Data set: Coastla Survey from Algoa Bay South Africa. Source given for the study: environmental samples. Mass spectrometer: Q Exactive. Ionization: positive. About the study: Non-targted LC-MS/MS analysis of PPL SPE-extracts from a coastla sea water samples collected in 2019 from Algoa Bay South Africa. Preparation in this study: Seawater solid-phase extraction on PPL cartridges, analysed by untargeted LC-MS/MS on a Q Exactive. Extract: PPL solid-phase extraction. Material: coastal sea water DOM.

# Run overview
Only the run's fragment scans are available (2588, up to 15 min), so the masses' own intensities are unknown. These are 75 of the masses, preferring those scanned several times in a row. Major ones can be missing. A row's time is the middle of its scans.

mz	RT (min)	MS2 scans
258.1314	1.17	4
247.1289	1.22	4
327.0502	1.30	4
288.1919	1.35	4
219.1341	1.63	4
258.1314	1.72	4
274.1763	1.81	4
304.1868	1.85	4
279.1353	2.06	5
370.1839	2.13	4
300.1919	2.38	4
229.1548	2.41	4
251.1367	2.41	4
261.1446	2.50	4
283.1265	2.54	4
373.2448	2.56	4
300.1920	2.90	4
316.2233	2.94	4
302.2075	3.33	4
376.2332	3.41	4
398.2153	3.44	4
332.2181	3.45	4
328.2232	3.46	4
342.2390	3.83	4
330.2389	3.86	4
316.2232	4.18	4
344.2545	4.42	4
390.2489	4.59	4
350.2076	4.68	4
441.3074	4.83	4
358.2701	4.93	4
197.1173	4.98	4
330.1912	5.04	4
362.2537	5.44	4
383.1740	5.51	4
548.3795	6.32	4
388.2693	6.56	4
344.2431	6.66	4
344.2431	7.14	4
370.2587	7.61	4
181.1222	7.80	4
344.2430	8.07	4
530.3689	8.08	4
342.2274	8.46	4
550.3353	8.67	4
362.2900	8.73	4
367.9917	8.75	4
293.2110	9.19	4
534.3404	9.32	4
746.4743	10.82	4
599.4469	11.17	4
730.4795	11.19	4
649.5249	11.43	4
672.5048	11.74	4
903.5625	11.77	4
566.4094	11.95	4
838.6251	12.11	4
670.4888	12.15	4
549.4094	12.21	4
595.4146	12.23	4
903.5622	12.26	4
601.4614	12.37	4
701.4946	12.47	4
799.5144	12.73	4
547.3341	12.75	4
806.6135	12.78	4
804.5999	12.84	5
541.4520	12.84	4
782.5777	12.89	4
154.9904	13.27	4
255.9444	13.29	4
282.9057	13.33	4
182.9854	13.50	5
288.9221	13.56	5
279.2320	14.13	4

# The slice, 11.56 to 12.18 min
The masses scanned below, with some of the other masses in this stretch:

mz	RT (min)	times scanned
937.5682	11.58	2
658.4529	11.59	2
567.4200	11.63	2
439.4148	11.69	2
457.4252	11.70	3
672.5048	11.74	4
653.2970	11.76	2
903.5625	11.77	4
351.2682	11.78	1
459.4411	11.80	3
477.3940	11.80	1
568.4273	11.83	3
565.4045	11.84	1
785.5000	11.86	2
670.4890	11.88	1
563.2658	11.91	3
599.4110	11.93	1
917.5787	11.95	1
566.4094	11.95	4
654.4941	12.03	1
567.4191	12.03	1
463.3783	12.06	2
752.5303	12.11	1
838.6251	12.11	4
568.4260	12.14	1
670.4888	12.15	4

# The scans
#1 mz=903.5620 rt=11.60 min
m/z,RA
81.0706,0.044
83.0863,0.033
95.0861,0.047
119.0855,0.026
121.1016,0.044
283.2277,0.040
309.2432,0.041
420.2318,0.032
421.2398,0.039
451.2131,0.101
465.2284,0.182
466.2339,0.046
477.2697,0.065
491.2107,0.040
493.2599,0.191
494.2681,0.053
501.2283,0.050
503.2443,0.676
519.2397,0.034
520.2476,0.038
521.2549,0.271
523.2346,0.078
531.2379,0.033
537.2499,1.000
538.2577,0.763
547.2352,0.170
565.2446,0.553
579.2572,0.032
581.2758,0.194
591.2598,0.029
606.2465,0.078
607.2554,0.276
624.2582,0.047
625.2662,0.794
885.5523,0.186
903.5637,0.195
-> [M+H]+ of C55H74N4O7; a weak lead is C=Cc1c(C)c2cc3nc(c4c5nc(cc6[nH]c(cc1[nH]2)c(C)c6CC)C(C)=C5C(=O)OC4(O)C(=O)OC)C(CCC(=O)OCC=C(C)CCCC(C)CCCC(C)CCCC(C)C)C3C or something close to it. (p = 0.52). Class: Tetrapyrroles and derivatives.
Annotated peaks:
  81.0706 C6H9+
  95.0861 C7H11+
  121.1016 C9H13+
  283.2277 C17H31O3+
  309.2432 C19H33O3+
  477.2697 C24H37N4O6+
  523.2346 C31H31N4O4+
  537.2499 C32H33N4O4+
  547.2352 C33H31N4O4+
  565.2446 C33H33N4O5+
  581.2758 C34H37N4O5+
  607.2554 C35H35N4O6+
  625.2662 C35H37N4O7+
  885.5523 C55H73N4O6+ (H2O lost)
  903.5637 C55H75N4O7+ (precursor)

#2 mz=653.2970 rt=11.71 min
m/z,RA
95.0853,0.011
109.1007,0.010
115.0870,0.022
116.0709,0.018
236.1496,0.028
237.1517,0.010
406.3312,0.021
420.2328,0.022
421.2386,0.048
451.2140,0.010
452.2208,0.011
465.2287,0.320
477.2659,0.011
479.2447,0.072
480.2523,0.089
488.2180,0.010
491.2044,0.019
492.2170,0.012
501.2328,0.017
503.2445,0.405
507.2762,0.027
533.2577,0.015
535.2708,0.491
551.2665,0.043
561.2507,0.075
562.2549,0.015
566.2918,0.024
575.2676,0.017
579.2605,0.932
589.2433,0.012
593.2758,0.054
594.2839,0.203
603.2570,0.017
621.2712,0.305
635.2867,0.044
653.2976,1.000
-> Likely formula C37H40N4O7 ([M+H]+, ion C37H41N4O7+). (p = 0.96). Class: Tetrapyrroles and derivatives.
Ranked candidates for C37H40N4O7 [M+H]+:
  C=Cc1c(C)c2cc3nc(c4c5nc(cc6[nH]c(cc1[nH]2)c(C)c6CC)C(C)=C5C(=O)OC4(OC)C(=O)OC)C(CCC(=O)OC)C3C (30%)
  C=Cc1c2[nH]c(c1C)C=C1N=C(C(=C(O)C(=O)OC)C3=NC(=CC4=NC(=C2)C(C)=C4CC)C(C)=C3C(=O)OC)C(CCC(=O)OC)C1C (24%)
  CCC1=C(C=O)c2cc3[nH]c(cc4nc(c5c6[nH]c(cc1n2)c(C)c6C(=O)C5(OC)C(=O)OC)C(CCC(=O)OC)C4C)c(C)c3CC (in silico) (3%)
  other (43%)
Annotated peaks:
  551.2665 C33H35N4O4+ (C4H6O3 lost)
  561.2507 C34H33N4O4+ (C3H8O3 lost)
  579.2605 C34H35N4O5+ (C3H6O2 lost)
  593.2758 C35H37N4O5+ (C2H4O2 lost)
  621.2712 C36H37N4O6+ (CH4O lost)
  635.2867 C37H39N4O6+ (H2O lost)
  653.2976 C37H41N4O7+ (precursor)

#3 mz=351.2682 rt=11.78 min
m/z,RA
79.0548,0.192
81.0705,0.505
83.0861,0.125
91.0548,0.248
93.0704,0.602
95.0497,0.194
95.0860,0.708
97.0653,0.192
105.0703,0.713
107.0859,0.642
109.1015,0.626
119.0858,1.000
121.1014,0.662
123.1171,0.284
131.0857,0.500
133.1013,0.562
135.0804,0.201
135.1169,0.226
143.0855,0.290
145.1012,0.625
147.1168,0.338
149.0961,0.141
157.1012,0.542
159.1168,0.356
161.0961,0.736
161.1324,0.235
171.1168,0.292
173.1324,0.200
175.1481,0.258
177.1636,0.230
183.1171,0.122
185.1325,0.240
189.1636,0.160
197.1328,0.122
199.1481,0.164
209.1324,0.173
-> The ion is C25H35O+. (p = 1.00). Class: Prenol lipids.
Annotated peaks:
  79.0548 C6H7+
  81.0705 C6H9+
  83.0861 C6H11+
  91.0548 C7H7+
  93.0704 C7H9+
  95.0497 C6H7O+
  95.0860 C7H11+
  97.0653 C6H9O+
  105.0703 C8H9+
  107.0859 C8H11+
  109.1015 C8H13+
  119.0858 C9H11+
  121.1014 C9H13+
  123.1171 C9H15+
  131.0857 C10H11+
  133.1013 C10H13+
  135.0804 C9H11O+
  135.1169 C10H15+
  143.0855 C11H11+
  145.1012 C11H13+
  147.1168 C11H15+
  149.0961 C10H13O+
  157.1012 C12H13+ (C13H22O lost)
  159.1168 C12H15+ (C13H20O lost)
  161.0961 C11H13O+ (C14H22 lost)
  161.1324 C12H17+ (C13H18O lost)
  171.1168 C13H15+ (C12H20O lost)
  173.1324 C13H17+ (C12H18O lost)
  175.1481 C13H19+ (C12H16O lost)
  177.1636 C13H21+ (C12H14O lost)
  183.1171 C14H15+ (C11H20O lost)
  185.1325 C14H17+ (C11H18O lost)
  189.1636 C14H21+ (C11H14O lost)
  197.1328 C15H17+ (C10H18O lost)
  199.1481 C15H19+ (C10H16O lost)
  209.1324 C16H17+ (C9H18O lost)

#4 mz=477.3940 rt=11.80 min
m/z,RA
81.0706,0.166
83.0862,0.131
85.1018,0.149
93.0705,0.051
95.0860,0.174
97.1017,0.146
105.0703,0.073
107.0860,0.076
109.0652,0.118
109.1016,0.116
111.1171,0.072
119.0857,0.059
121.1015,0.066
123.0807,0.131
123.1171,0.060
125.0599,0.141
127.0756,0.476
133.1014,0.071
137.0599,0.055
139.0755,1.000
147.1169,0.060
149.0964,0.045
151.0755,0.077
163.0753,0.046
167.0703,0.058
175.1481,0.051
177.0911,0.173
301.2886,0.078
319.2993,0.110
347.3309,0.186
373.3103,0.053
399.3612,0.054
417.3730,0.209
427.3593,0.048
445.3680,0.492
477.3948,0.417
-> The ion is C30H53O4+. (p = 0.99).
Annotated peaks:
  81.0706 C6H9+
  83.0862 C6H11+
  85.1018 C6H13+
  93.0705 C7H9+
  95.0860 C7H11+
  97.1017 C7H13+
  105.0703 C8H9+
  107.0860 C8H11+
  109.0652 C7H9O+
  109.1016 C8H13+
  111.1171 C8H15+
  119.0857 C9H11+
  121.1015 C9H13+
  123.0807 C8H11O+
  123.1171 C9H15+
  125.0599 C7H9O2+
  127.0756 C7H11O2+
  133.1014 C10H13+
  137.0599 C8H9O2+
  139.0755 C8H11O2+
  147.1169 C11H15+
  149.0964 C10H13O+
  151.0755 C9H11O2+
  163.0753 C10H11O2+
  167.0703 C9H11O3+
  175.1481 C13H19+
  177.0911 C11H13O2+
  301.2886 C22H37+ (C8H16O4 lost)
  319.2993 C22H39O+ (C8H14O3 lost)
  347.3309 C24H43O+ (C6H10O3 lost)
  373.3103 C25H41O2+ (C5H12O2 lost)
  417.3730 C28H49O2+ (C2H4O2 lost)
  427.3593 C29H47O2+
  445.3680 C29H49O3+ (CH4O lost)
  477.3948 C30H53O4+ (precursor)

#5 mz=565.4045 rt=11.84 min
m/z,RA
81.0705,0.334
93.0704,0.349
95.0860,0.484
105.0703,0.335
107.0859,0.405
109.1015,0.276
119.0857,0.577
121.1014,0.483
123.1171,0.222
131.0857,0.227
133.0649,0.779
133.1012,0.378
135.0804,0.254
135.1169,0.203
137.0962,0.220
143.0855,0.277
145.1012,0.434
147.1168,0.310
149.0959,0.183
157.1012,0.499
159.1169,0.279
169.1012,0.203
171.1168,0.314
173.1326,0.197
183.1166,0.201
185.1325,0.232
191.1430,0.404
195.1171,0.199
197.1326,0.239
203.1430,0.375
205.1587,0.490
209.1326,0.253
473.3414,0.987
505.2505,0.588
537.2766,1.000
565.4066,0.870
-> The ion is C40H53O2+. (p = 1.00). Class: Prenol lipids.
Annotated peaks:
  81.0705 C6H9+
  93.0704 C7H9+
  95.0860 C7H11+
  105.0703 C8H9+
  107.0859 C8H11+
  109.1015 C8H13+
  119.0857 C9H11+
  121.1014 C9H13+
  123.1171 C9H15+
  131.0857 C10H11+
  133.0649 C9H9O+
  133.1012 C10H13+
  135.0804 C9H11O+
  135.1169 C10H15+
  137.0962 C9H13O+
  143.0855 C11H11+
  145.1012 C11H13+
  147.1168 C11H15+
  149.0959 C10H13O+
  157.1012 C12H13+
  159.1169 C12H15+
  169.1012 C13H13+
  171.1168 C13H15+
  173.1326 C13H17+
  183.1166 C14H15+
  185.1325 C14H17+
  191.1430 C13H19O+
  195.1171 C15H15+
  197.1326 C15H17+
  203.1430 C14H19O+
  205.1587 C14H21O+
  209.1326 C16H17+
  473.3414 C33H45O2+ (C7H8 lost)
  565.4066 C40H53O2+ (precursor)

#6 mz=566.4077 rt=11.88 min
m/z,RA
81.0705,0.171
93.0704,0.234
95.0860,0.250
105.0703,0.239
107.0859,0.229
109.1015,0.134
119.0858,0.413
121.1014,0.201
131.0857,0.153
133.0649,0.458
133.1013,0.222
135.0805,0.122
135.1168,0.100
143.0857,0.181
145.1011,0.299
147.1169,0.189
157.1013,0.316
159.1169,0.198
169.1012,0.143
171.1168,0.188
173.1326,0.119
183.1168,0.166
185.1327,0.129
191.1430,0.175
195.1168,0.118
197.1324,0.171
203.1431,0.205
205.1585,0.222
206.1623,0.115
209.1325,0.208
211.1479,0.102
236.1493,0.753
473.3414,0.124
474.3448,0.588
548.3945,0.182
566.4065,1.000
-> The ion is C40H53O2+. (p = 0.98) Class: Prenol lipids. The selected precursor is its M+1 isotope peak.

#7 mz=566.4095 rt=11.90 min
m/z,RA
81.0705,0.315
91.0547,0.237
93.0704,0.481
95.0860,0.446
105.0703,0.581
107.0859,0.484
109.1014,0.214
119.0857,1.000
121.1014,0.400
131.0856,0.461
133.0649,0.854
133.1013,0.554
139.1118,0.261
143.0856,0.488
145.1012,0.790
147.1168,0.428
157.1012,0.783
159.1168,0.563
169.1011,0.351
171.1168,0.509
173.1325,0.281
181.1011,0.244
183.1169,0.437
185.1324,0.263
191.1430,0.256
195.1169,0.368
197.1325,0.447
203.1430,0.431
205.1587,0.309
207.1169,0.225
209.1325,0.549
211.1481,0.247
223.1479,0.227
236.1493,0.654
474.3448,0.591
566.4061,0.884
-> [M+H]+ of C40H52O2; probably Canthaxanthin (Euglenanone), CC(C=CC=C(C)C=CC1=C(C)C(=O)CCC1(C)C)=CC=CC=C(C)C=CC=C(C)C=CC1=C(C)C(=O)CCC1(C)C or a near isomer. (p = 0.78) Class: Prenol lipids. The selected precursor is its M+1 isotope peak.

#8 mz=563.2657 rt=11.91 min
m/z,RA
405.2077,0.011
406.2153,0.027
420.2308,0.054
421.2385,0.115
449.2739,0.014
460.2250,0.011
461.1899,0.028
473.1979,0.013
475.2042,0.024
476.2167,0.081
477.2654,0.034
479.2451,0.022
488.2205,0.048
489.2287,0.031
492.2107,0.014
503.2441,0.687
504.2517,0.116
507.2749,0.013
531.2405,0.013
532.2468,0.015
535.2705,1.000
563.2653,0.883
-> Ion formula probably C34H35N4O4+. (p = 0.82).
Ranked candidates for C34H34N4O4 [M+H]+:
  C=CC1=C(C)c2cc3[nH]c(cc4nc(cc5[nH]c(cc1n2)c(C)c5CCC(=O)O)C(CCOC=O)=C4C)c(C)c3C=C (20%)
  other (80%)
Annotated peaks:
  503.2441 C32H31N4O2+ (C2H4O2 lost)
  504.2517 C32H32N4O2+•
  535.2705 C33H35N4O3+ (CO lost)
  563.2653 C34H35N4O4+ (precursor)

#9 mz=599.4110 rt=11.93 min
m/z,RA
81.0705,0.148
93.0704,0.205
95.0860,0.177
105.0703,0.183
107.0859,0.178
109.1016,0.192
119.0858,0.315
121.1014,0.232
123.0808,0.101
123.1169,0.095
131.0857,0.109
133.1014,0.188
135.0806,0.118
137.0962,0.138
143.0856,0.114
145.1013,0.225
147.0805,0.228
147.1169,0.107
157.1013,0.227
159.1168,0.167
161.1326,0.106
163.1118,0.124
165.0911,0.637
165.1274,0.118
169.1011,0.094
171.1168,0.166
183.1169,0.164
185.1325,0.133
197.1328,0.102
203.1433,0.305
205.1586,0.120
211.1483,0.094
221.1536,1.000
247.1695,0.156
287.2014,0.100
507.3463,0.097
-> Ion formula probably C40H55O4+. (p = 0.81).
Annotated peaks:
  81.0705 C6H9+
  93.0704 C7H9+
  95.0860 C7H11+
  105.0703 C8H9+
  107.0859 C8H11+
  109.1016 C8H13+
  119.0858 C9H11+
  121.1014 C9H13+
  123.0808 C8H11O+
  123.1169 C9H15+
  131.0857 C10H11+
  133.1014 C10H13+
  135.0806 C9H11O+
  137.0962 C9H13O+
  143.0856 C11H11+
  145.1013 C11H13+
  147.0805 C10H11O+
  147.1169 C11H15+
  157.1013 C12H13+
  159.1168 C12H15+
  161.1326 C12H17+
  163.1118 C11H15O+
  165.0911 C10H13O2+
  165.1274 C11H17O+
  169.1011 C13H13+
  171.1168 C13H15+
  183.1169 C14H15+
  185.1325 C14H17+
  197.1328 C15H17+
  203.1433 C14H19O+
  205.1586 C14H21O+
  211.1483 C16H19+
  221.1536 C14H21O2+
  247.1695 C16H23O2+
  287.2014 C19H27O2+
  507.3463 C33H47O4+ (C7H8 lost)

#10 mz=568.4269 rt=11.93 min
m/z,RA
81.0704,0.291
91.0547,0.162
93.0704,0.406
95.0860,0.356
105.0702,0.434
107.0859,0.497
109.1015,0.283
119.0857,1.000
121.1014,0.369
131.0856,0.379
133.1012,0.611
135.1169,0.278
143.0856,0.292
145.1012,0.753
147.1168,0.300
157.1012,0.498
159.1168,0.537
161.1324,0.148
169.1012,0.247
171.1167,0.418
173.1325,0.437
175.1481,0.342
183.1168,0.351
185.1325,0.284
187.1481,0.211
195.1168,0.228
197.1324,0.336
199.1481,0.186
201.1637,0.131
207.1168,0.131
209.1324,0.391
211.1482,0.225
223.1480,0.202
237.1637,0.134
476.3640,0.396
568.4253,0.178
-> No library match. Tentative formulas, best first: C38H54N3O+ 0.09. By mass alone: 173.1325 C13H17+, 171.1167 C13H15+, 169.1012 C13H13+, 161.1324 C12H17+, 159.1168 C12H15+, 157.1012 C12H13+, 147.1168 C11H15+, 145.1012 C11H13+, 143.0856 C11H11+, 135.1169 C10H15+, 133.1012 C10H13+, 131.0856 C10H11+, 121.1014 C9H13+, 119.0857 C9H11+, 109.1015 C8H13+, 107.0859 C8H11+, 105.0702 C8H9+, 95.0860 C7H11+, 93.0704 C7H9+, 91.0547 C7H7+, 81.0704 C6H9+. Often a marker: 91.0547 (benzyl or tropylium); isomers are possible.

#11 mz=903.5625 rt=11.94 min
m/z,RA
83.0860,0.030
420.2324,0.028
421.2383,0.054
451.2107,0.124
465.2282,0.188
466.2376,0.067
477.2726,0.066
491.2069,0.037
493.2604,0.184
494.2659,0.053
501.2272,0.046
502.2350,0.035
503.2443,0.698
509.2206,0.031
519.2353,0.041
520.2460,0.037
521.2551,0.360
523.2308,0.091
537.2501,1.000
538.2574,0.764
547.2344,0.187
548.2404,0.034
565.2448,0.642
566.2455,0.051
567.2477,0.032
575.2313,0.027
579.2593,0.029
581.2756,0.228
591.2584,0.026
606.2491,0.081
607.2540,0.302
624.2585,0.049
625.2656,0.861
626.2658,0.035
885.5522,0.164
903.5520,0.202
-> [M+H]+ of C55H74N4O7; a weak lead is C=Cc1c(C)c2cc3nc(c4c5nc(cc6[nH]c(cc1[nH]2)c(C)c6CC)C(C)=C5C(=O)OC4(O)C(=O)OC)C(CCC(=O)OCC=C(C)CCCC(C)CCCC(C)CCCC(C)C)C3C or something close to it. (p = 0.53). Class: Tetrapyrroles and derivatives.
Annotated peaks:
  466.2376 C31H32NO3+
  477.2726 C24H37N4O6+
  501.2272 C31H33O6+
  537.2501 C32H33N4O4+
  538.2574 C29H36N3O7+
  547.2344 C33H31N4O4+
  565.2448 C33H33N4O5+
  581.2756 C34H37N4O5+
  606.2491 C37H36NO7+
  607.2540 C35H35N4O6+
  625.2656 C35H37N4O7+
  885.5522 C55H73N4O6+ (H2O lost)

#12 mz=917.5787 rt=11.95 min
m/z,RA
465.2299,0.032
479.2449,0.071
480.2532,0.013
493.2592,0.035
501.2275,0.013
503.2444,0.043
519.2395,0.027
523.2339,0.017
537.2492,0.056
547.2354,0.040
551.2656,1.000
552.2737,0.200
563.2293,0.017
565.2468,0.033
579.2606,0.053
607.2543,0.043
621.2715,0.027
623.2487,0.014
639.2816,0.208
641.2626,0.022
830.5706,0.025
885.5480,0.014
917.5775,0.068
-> Ion formula probably C56H77N4O7+. (p = 0.68).
Ranked candidates for C56H76N4O7 [M+H]+:
  C=Cc1c(C)c2cc3nc(c4c5nc(cc6[nH]c(cc1[nH]2)c(C)c6CC)C(C)=C5C(=O)OC4(OC)C(=O)OC)C(CCC(=O)OCC=C(C)CCCC(C)CCCC(C)CCCC(C)C)C3C (15%)
  C=Cc1c2[nH]c(c1C)C=C1N=C(C(=C(O)C(=O)OC)C3=NC(=CC4=NC(=C2)C(C)=C4CC)C(C)=C3C(=O)OC)C(CCC(=O)OCC=C(C)CCCC(C)CCCC(C)CCCC(C)C)C1C (6%)
  other (79%)
Annotated peaks:
  537.2492 C32H33N4O4+
  551.2656 C33H35N4O4+
  579.2606 C34H35N4O5+
  607.2543 C35H35N4O6+
  639.2816 C36H39N4O7+
  917.5775 C56H77N4O7+ (precursor)

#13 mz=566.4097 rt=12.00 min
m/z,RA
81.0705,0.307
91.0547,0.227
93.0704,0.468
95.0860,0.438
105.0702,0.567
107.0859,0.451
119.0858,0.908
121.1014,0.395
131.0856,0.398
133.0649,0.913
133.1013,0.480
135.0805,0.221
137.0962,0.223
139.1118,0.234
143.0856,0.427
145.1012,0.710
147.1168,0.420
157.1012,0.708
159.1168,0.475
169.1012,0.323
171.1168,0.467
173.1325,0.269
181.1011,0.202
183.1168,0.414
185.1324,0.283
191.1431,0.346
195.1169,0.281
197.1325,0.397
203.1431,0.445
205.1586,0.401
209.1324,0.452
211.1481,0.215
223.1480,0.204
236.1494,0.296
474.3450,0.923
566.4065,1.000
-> Ion formula probably C40H53O2+. The selected precursor is its M+1 isotope peak. (p = 0.69)

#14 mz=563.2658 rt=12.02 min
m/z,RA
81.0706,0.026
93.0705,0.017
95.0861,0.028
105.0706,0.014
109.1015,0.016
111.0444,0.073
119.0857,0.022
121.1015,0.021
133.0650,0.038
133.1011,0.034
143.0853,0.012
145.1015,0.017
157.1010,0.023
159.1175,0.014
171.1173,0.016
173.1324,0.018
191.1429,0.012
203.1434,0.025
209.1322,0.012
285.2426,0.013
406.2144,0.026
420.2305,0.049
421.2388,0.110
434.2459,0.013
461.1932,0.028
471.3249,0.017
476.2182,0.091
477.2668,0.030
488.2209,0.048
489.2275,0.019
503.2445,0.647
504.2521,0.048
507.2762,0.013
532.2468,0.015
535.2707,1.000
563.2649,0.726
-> Ion formula probably C34H35N4O4+. (p = 0.82). Class: Tetrapyrroles and derivatives.
Ranked candidates for C34H34N4O4 [M+H]+:
  C=CC1=C(C)c2cc3[nH]c(cc4nc(cc5[nH]c(cc1n2)c(C)c5CCC(=O)O)C(CCOC=O)=C4C)c(C)c3C=C (20%)
  other (80%)
Annotated peaks:
  111.0444 C6H7O2+
  503.2445 C32H31N4O2+ (C2H4O2 lost)
  535.2707 C33H35N4O3+ (CO lost)
  563.2649 C34H35N4O4+ (precursor)

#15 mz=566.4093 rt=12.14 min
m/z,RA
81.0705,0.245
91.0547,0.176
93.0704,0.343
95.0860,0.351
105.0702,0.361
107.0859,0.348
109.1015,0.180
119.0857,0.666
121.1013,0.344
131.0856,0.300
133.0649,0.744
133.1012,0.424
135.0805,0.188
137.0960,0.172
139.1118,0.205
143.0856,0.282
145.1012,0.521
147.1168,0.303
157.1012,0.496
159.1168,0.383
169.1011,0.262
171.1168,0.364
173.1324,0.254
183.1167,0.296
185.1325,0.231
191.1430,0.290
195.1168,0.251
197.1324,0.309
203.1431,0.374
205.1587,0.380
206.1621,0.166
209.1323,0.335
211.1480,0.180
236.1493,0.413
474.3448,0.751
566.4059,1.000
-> The ion is C40H53O2+. (p = 0.91) Class: Prenol lipids. The selected precursor is its M+1 isotope peak.

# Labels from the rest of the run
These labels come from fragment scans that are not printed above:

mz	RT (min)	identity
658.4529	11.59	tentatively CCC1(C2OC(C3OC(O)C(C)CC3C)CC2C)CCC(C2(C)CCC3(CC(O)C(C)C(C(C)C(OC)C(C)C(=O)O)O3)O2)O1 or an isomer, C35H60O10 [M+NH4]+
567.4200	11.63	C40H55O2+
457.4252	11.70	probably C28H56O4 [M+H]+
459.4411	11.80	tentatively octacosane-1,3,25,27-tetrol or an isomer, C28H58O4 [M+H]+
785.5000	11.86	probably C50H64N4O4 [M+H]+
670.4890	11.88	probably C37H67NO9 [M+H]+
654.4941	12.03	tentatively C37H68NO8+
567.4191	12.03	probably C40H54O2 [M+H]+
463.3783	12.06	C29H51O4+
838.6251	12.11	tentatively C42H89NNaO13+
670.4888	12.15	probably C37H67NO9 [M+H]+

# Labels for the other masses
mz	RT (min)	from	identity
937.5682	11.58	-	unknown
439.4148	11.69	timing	probably [M+H-H2O]+ of the molecule that gives 457.4252 (C28H56O4)
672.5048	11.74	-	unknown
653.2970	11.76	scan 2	probably C37H40N4O7 [M+H]+
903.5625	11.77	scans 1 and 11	tentatively C=Cc1c(C)c2cc3nc(c4c5nc(cc6[nH]c(cc1[nH]2)c(C)c6CC)C(C)=C5C(=O)OC4(O)C(=O)OC)C(CCC(=O)OCC=C(C)CCCC(C)CCCC(C)CCCC(C)C)C3C or an isomer, C55H74N4O7 [M+H]+
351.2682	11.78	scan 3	C25H35O+
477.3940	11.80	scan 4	C30H53O4+
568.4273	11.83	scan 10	unknown
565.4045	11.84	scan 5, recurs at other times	C40H53O2+ (perhaps background, or a peak's tail)
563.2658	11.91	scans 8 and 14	tentatively C34H35N4O4+
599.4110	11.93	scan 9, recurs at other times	tentatively C40H55O4+ (perhaps background, or a peak's tail)
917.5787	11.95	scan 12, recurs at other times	tentatively C56H77N4O7+ (perhaps background, or a peak's tail)
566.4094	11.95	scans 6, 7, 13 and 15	perhaps an isotope peak of C40H53O2+
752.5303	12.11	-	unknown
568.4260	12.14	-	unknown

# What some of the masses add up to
- At 11.70 min, 2 masses probably come from one molecule, C28H56O4: 457.4252 [M+H]+ and 439.4148 [M+H-H2O]+.